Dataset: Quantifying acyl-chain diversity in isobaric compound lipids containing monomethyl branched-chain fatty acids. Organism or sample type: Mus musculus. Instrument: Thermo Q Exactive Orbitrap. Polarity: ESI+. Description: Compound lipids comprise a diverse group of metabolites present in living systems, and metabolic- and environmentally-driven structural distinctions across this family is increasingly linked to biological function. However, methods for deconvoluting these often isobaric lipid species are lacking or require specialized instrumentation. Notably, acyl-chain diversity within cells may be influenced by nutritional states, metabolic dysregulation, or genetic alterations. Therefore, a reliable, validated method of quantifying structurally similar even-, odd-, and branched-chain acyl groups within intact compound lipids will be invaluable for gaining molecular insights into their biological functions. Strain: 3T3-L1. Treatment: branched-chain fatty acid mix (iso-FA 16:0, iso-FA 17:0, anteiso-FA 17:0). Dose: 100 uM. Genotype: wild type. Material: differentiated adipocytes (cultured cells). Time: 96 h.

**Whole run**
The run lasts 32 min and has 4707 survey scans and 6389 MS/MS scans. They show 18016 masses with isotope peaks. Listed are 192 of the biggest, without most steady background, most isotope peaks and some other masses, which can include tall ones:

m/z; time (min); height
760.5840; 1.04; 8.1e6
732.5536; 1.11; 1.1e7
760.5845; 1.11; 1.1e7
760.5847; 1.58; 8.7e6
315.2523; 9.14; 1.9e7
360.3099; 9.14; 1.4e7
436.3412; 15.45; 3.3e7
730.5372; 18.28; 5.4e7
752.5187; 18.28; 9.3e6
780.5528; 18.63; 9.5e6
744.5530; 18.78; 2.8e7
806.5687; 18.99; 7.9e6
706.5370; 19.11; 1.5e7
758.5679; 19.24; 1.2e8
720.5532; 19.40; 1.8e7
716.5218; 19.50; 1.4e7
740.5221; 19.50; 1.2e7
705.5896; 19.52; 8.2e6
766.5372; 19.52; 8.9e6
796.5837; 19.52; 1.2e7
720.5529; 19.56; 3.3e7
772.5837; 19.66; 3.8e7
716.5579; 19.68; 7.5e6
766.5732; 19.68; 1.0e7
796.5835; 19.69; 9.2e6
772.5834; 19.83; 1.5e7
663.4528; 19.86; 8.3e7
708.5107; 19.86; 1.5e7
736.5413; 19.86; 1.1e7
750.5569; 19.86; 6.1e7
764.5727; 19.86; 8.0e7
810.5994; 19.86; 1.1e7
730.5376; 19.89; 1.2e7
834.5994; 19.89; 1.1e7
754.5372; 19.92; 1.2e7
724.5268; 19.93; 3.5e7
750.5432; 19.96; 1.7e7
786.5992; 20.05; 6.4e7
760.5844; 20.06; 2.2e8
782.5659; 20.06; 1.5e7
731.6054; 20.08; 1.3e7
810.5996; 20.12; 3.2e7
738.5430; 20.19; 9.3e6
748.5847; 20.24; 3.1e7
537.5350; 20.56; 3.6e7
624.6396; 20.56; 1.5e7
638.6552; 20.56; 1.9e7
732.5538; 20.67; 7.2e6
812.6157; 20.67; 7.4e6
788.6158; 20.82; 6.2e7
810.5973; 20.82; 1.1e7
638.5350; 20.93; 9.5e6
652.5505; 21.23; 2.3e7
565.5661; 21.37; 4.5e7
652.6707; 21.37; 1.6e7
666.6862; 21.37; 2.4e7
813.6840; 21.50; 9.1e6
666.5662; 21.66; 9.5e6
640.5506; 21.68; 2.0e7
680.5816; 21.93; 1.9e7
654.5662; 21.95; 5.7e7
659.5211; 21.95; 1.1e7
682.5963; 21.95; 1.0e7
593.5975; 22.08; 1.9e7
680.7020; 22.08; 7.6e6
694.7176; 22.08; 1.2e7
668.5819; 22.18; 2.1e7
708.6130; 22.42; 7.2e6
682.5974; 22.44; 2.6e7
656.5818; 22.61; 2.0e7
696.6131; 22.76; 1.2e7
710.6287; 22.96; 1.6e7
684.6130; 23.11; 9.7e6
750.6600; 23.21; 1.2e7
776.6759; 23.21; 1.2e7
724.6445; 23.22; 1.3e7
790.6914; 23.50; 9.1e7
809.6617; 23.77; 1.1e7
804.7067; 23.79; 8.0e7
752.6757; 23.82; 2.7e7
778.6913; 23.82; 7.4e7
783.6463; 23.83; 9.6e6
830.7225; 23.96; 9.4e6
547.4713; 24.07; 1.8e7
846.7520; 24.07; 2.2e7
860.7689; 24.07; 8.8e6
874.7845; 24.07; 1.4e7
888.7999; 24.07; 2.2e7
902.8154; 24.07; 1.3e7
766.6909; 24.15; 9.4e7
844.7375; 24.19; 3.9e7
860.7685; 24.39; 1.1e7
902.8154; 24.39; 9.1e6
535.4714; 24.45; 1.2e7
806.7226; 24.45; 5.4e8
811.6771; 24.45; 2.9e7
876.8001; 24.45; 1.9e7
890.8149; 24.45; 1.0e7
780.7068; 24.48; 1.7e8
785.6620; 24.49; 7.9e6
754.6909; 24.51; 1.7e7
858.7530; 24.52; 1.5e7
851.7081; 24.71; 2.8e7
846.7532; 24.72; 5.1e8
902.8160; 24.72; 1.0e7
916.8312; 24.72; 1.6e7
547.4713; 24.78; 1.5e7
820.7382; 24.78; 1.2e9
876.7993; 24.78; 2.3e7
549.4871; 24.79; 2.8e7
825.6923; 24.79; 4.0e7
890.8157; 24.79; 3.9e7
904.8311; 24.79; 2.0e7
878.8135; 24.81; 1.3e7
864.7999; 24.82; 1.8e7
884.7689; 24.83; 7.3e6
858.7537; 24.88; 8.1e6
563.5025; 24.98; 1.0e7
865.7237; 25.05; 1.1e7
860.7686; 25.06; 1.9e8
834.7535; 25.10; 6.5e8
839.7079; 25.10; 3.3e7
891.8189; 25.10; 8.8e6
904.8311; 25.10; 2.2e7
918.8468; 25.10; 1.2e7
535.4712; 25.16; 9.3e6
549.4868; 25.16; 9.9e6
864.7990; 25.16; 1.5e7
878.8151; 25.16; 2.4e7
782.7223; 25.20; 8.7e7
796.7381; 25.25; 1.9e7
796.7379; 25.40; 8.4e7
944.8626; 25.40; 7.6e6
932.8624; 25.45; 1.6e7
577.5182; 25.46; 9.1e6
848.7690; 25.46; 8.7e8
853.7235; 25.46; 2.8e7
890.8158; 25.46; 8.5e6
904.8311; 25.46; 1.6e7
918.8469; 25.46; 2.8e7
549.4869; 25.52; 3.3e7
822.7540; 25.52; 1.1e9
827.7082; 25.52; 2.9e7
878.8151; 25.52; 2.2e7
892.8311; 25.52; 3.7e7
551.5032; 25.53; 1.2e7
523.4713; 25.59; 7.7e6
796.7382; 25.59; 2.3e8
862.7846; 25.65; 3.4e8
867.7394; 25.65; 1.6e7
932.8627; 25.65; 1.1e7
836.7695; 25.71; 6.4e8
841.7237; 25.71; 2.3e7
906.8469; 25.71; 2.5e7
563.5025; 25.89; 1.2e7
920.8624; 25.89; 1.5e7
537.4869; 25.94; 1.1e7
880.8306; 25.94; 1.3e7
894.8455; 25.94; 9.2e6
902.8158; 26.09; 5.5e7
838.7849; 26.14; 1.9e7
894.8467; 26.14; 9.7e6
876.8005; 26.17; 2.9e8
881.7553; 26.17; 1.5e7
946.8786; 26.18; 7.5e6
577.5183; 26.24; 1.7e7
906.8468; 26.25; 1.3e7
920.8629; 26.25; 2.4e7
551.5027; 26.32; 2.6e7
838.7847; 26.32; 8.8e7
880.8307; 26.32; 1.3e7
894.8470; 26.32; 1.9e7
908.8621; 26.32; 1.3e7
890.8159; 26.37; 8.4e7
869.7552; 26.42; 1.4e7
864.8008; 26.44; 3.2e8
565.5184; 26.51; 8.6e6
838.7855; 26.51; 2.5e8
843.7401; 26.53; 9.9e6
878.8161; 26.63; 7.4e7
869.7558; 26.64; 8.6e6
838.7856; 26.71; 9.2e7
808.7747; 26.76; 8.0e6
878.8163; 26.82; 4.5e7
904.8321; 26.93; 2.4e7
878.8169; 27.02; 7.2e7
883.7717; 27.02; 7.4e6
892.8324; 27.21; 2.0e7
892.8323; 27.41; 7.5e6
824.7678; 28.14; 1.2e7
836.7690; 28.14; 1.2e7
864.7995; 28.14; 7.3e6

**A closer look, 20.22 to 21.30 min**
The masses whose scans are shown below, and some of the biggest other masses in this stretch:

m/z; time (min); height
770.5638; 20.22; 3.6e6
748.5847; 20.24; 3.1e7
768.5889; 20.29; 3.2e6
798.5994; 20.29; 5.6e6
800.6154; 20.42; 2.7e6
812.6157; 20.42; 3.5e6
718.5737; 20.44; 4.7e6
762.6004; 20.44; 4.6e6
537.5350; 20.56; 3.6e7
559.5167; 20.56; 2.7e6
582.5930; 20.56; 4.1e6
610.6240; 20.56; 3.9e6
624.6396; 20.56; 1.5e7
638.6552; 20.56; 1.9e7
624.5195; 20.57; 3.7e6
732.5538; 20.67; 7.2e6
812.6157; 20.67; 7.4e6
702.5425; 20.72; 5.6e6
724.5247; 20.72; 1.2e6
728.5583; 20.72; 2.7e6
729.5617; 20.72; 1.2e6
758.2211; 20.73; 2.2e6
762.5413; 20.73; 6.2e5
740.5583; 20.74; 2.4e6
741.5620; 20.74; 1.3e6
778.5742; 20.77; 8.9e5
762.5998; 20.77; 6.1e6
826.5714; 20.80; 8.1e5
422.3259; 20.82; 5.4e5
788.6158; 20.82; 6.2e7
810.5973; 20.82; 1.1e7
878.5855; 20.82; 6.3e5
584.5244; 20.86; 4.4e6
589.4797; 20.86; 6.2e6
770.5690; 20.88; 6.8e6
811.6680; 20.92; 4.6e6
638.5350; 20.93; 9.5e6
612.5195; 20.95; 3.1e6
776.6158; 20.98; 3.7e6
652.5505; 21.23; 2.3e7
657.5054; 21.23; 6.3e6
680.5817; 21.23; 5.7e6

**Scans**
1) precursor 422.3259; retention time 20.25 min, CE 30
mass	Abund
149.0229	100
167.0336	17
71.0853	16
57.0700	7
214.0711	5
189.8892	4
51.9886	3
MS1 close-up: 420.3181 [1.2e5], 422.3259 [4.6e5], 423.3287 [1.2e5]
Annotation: Ion C25H44NO4+, likely [M+NH4]+ of C25H40O4; structure open.
Peak formulas, by exact mass:
- m/z 167.0336 C8H7O4+
- m/z 149.0229 C8H5O3+
- m/z 71.0853 C5H11+
- m/z 57.0700 C4H9+

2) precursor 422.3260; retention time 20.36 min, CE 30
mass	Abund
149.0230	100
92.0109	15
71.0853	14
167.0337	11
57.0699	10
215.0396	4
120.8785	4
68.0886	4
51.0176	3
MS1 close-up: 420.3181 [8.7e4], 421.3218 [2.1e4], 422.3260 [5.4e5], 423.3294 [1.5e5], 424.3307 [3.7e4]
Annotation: Ion C25H44NO4+, likely [M+NH4]+ of C25H40O4; structure open. Likely class: Benzene and substituted derivatives.
Peak formulas, by exact mass:
- m/z 167.0337 C8H7O4+
- m/z 149.0230 C8H5O3+
- m/z 71.0853 C5H11+
- m/z 57.0699 C4H9+

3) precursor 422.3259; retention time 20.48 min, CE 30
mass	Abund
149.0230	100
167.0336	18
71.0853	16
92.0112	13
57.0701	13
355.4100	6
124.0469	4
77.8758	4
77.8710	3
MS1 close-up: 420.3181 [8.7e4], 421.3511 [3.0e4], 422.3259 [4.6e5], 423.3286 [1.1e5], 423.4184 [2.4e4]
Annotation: Ion C25H44NO4+, likely [M+NH4]+ of C25H40O4; structure open. Likely class: Benzene and substituted derivatives.
Peak formulas, by exact mass:
- m/z 167.0336 C8H7O4+
- m/z 149.0230 C8H5O3+
- m/z 71.0853 C5H11+
- m/z 57.0701 C4H9+

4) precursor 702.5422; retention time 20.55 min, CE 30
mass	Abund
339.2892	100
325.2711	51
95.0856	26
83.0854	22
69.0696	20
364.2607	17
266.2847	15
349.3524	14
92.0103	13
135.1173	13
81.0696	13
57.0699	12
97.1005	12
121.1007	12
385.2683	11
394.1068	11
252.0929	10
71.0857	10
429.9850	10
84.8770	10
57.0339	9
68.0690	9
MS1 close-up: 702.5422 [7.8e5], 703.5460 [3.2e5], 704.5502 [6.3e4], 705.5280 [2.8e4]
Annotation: Composition C39H77NO7P+; not identified further.
Peak formulas, by exact mass:
- m/z 364.2607 C18H39NO4P+
- m/z 339.2892 C21H39O3+
- m/z 135.1173 C10H15+
- m/z 121.1007 C9H13+
- m/z 97.1005 C7H13+
- m/z 95.0856 C7H11+
- m/z 83.0854 C6H11+
- m/z 81.0696 C6H9+
- m/z 71.0857 C5H11+
- m/z 69.0696 C5H9+
- m/z 57.0699 C4H9+
- m/z 57.0339 C3H5O+

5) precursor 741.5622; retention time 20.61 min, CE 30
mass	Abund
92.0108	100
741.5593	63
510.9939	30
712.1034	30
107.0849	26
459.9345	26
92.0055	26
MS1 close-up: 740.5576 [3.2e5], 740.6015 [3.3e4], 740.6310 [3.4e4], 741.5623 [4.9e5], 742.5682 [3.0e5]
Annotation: Tentative composition C44H78NaO7+.
Peak formulas, by exact mass:
- m/z 741.5593 C44H78NaO7+ (precursor)
- m/z 107.0849 C8H11+

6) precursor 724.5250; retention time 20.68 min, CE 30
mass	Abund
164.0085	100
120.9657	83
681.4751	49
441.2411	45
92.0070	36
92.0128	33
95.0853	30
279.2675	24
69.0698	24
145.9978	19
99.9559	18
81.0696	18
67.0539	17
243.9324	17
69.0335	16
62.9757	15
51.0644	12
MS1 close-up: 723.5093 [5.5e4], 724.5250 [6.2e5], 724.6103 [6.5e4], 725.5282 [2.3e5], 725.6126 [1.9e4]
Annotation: Ion C39H76NNaO7P+, likely [M+Na]+ of C39H76NO7P; structure open.
Peak formulas, by exact mass:
- m/z 279.2675 C19H35O+
- m/z 164.0085 C2H8NNaO4P+
- m/z 145.9978 C2H6NNaO3P+
- m/z 95.0853 C7H11+
- m/z 81.0696 C6H9+
- m/z 69.0698 C5H9+
- m/z 69.0335 C4H5O+
- m/z 67.0539 C5H7+

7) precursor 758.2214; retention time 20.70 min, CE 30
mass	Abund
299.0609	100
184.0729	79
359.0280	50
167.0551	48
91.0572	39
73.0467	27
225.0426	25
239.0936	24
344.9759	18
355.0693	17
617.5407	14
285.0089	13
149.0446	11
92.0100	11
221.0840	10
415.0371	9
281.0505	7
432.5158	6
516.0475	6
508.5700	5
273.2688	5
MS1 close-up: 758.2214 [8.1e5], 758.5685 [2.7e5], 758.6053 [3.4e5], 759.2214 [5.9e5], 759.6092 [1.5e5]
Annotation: Likely siloxane background ion.

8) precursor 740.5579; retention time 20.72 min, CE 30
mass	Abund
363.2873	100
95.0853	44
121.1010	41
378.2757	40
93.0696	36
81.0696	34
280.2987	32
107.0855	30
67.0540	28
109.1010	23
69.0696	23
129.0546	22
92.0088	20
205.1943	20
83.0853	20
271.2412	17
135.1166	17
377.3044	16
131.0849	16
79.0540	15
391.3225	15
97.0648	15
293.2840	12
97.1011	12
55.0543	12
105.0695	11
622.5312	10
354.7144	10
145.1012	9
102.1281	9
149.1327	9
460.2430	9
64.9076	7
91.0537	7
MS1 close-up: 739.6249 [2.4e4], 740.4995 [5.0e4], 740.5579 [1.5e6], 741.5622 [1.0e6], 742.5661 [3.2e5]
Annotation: Composition C42H79NO7P+; not identified further.
Peak formulas, by exact mass:
- m/z 622.5312 C38H73NO3P+
- m/z 391.3225 C28H41N+•
- m/z 378.2757 C19H41NO4P+
- m/z 377.3044 C24H41O3+
- m/z 293.2840 C20H37O+
- m/z 280.2987 C19H38N+
- m/z 271.2412 C20H31+
- m/z 205.1943 C15H25+
- m/z 149.1327 C11H17+
- m/z 145.1012 C11H13+
- m/z 135.1166 C10H15+
- m/z 131.0849 C10H11+
- m/z 129.0546 C6H9O3+
- m/z 121.1010 C9H13+
- m/z 109.1010 C8H13+
- m/z 107.0855 C8H11+
- m/z 105.0695 C8H9+
- m/z 102.1281 C6H16N+
- m/z 97.1011 C7H13+
- m/z 97.0648 C6H9O+
- m/z 95.0853 C7H11+
- m/z 93.0696 C7H9+
- m/z 91.0537 C7H7+
- m/z 83.0853 C6H11+
- m/z 81.0696 C6H9+
- m/z 79.0540 C6H7+
- m/z 69.0696 C5H9+
- m/z 67.0540 C5H7+
- m/z 55.0543 C4H7+

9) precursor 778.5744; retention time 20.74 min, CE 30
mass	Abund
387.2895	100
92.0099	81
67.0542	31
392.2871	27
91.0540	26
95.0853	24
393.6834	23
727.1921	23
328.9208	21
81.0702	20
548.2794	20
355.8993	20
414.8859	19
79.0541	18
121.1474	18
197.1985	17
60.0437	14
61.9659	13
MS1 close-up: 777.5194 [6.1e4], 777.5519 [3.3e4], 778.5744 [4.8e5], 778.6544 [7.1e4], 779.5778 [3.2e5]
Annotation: Tentative composition C45H81NO7P+.
Peak formulas, by exact mass:
- m/z 387.2895 C25H39O3+
- m/z 95.0853 C7H11+
- m/z 91.0540 C7H7+
- m/z 81.0702 C6H9+
- m/z 79.0541 C6H7+
- m/z 67.0542 C5H7+
- m/z 60.0437 C2H6NO+

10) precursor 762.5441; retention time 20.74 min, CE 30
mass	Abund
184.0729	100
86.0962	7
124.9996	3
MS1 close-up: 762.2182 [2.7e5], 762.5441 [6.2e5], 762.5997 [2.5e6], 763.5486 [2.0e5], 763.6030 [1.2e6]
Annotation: A weak lead: PC O-36:7, C44H76NO7P, [M+H]+. The spectrum may be mixed.
Peak formulas, by exact mass:
- m/z 184.0729 C5H15NO4P+
- m/z 86.0962 C5H12N+

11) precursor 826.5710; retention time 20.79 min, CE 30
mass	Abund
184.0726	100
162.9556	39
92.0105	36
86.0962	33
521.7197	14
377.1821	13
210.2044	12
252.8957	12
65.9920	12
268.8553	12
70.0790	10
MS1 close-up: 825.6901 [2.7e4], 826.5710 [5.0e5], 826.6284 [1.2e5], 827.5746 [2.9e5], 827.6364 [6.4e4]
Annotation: Likely the lipid PC 36:1 (C44H86NO8P, [M+K]+). Another ion of the same compound would help confirm this.
Peak formulas, by exact mass:
- m/z 162.9556 C2H5KO4P+
- m/z 86.0962 C5H12N+

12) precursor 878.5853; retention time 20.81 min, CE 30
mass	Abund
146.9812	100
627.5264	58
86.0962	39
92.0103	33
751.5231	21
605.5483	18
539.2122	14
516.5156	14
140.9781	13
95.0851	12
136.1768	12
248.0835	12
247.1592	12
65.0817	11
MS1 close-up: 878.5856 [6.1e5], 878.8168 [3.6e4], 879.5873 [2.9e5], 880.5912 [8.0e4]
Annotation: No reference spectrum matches. No formula scored well. Fragments with one fitting formula: 95.0851 C7H11+, 86.0962 C5H12N+.

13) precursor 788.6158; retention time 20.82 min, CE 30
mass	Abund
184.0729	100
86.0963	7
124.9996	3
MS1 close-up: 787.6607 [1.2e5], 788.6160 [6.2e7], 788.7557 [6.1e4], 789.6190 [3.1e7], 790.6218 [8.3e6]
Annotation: Elutes with scan 11, and together they fit one molecule, C44H86NO8P, as [M+K]+ there and [M+H]+ here. Lipid PC 36:1 (C44H86NO8P, [M+H]+); chains and positions are not fixed.
Peak formulas, by exact mass:
- m/z 184.0729 C5H15NO4P+
- m/z 86.0963 C5H12N+

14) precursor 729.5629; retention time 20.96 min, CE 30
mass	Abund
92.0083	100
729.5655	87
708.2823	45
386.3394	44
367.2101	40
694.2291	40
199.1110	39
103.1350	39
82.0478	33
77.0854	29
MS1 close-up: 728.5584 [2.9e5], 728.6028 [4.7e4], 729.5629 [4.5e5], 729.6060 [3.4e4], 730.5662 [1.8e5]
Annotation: Tentative composition C43H78NaO7+. Another ion of the same compound would help confirm this.

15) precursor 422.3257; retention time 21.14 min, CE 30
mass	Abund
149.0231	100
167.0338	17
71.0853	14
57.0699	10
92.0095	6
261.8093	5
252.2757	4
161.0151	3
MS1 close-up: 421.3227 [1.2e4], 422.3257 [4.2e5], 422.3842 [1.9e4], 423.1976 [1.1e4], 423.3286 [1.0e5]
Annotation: Ion C25H44NO4+, likely [M+NH4]+ of C25H40O4; structure open.
Peak formulas, by exact mass:
- m/z 167.0338 C8H7O4+
- m/z 149.0231 C8H5O3+
- m/z 71.0853 C5H11+
- m/z 57.0699 C4H9+

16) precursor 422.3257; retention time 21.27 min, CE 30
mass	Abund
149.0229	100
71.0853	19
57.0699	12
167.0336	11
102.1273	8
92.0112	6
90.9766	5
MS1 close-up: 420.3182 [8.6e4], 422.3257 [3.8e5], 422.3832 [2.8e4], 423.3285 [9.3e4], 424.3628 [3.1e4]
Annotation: Ion C25H44NO4+, likely [M+NH4]+ of C25H40O4; structure open.
Peak formulas, by exact mass:
- m/z 167.0336 C8H7O4+
- m/z 149.0229 C8H5O3+
- m/z 71.0853 C5H11+
- m/z 57.0699 C4H9+

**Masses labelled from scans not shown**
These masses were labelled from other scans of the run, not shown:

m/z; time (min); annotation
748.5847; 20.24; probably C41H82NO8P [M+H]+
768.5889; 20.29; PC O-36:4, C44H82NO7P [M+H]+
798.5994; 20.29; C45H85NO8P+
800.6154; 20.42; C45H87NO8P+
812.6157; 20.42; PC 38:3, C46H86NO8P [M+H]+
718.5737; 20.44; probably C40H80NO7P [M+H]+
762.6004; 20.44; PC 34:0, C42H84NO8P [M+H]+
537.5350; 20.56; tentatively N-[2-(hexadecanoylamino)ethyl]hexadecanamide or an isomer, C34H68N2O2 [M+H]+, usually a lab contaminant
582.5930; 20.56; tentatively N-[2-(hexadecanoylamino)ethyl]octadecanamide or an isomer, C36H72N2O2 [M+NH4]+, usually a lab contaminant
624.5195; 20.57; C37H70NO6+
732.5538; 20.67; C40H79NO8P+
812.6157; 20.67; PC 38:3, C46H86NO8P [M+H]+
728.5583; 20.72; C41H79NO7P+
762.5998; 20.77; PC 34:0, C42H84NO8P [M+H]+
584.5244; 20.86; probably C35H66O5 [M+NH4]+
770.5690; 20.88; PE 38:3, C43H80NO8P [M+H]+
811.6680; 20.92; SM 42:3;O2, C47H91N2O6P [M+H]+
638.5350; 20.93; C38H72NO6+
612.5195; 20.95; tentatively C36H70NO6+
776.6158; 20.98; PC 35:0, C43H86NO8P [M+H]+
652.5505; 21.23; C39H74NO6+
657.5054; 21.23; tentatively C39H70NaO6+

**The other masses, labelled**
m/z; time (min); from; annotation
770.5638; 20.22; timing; probably [M+Na]+ of the molecule that gives 748.5847 (C41H82NO8P)
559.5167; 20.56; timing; probably [M+Na]+ of the molecule that gives 537.5350 (tentatively N-[2-(hexadecanoylamino)ethyl]hexadecanamide or an isomer), usually a lab contaminant
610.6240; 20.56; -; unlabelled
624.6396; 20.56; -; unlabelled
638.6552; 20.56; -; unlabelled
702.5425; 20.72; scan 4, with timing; probably [M+H]+ of the molecule that gives 724.5247 (C39H76NO7P)
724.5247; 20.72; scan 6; probably C39H76NO7P [M+Na]+
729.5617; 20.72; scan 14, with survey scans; probably an isotope peak of 728.5583, and not the ion that its scan alone suggests
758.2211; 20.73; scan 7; probably a siloxane background ion
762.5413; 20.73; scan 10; tentatively PC O-36:7, C44H76NO7P [M+H]+ (the spectrum may be mixed)
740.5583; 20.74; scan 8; C42H79NO7P+
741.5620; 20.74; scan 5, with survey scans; probably an isotope peak of 740.5583, and not the ion that its scan alone suggests
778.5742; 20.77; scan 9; tentatively C45H81NO7P+
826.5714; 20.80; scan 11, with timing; probably [M+K]+ of the molecule that gives 788.6158 (PC 36:1)
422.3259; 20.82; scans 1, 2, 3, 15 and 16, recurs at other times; probably C25H40O4 [M+NH4]+ (perhaps background, or a peak's tail)
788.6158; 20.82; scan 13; PC 36:1, C44H86NO8P [M+H]+
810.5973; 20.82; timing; probably [M+Na]+ of the molecule that gives 788.6158 (PC 36:1)
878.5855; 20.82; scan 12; unlabelled
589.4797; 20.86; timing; probably [M+Na]+ of the molecule that gives 584.5244 (C35H66O5)
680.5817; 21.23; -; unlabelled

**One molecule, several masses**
- At 20.24 min, 2 masses probably come from one molecule, C41H82NO8P: 748.5847 [M+H]+ and 770.5638 [M+Na]+.
- At 20.56 min, 2 masses probably come from one molecule, tentatively N-[2-(hexadecanoylamino)ethyl]hexadecanamide or an isomer (C34H68N2O2), usually a lab contaminant: 537.5350 [M+H]+ and 559.5167 [M+Na]+.
- At 20.72 min, 2 masses probably come from one molecule, C39H76NO7P: 724.5247 [M+Na]+ and 702.5425 [M+H]+.
- At 20.82 min, 3 masses probably come from one molecule, PC 36:1 (C44H86NO8P): 788.6158 [M+H]+, 810.5973 [M+Na]+ and 826.5714 [M+K]+.
- At 20.86 min, 2 masses probably come from one molecule, C35H66O5: 584.5244 [M+NH4]+ and 589.4797 [M+Na]+.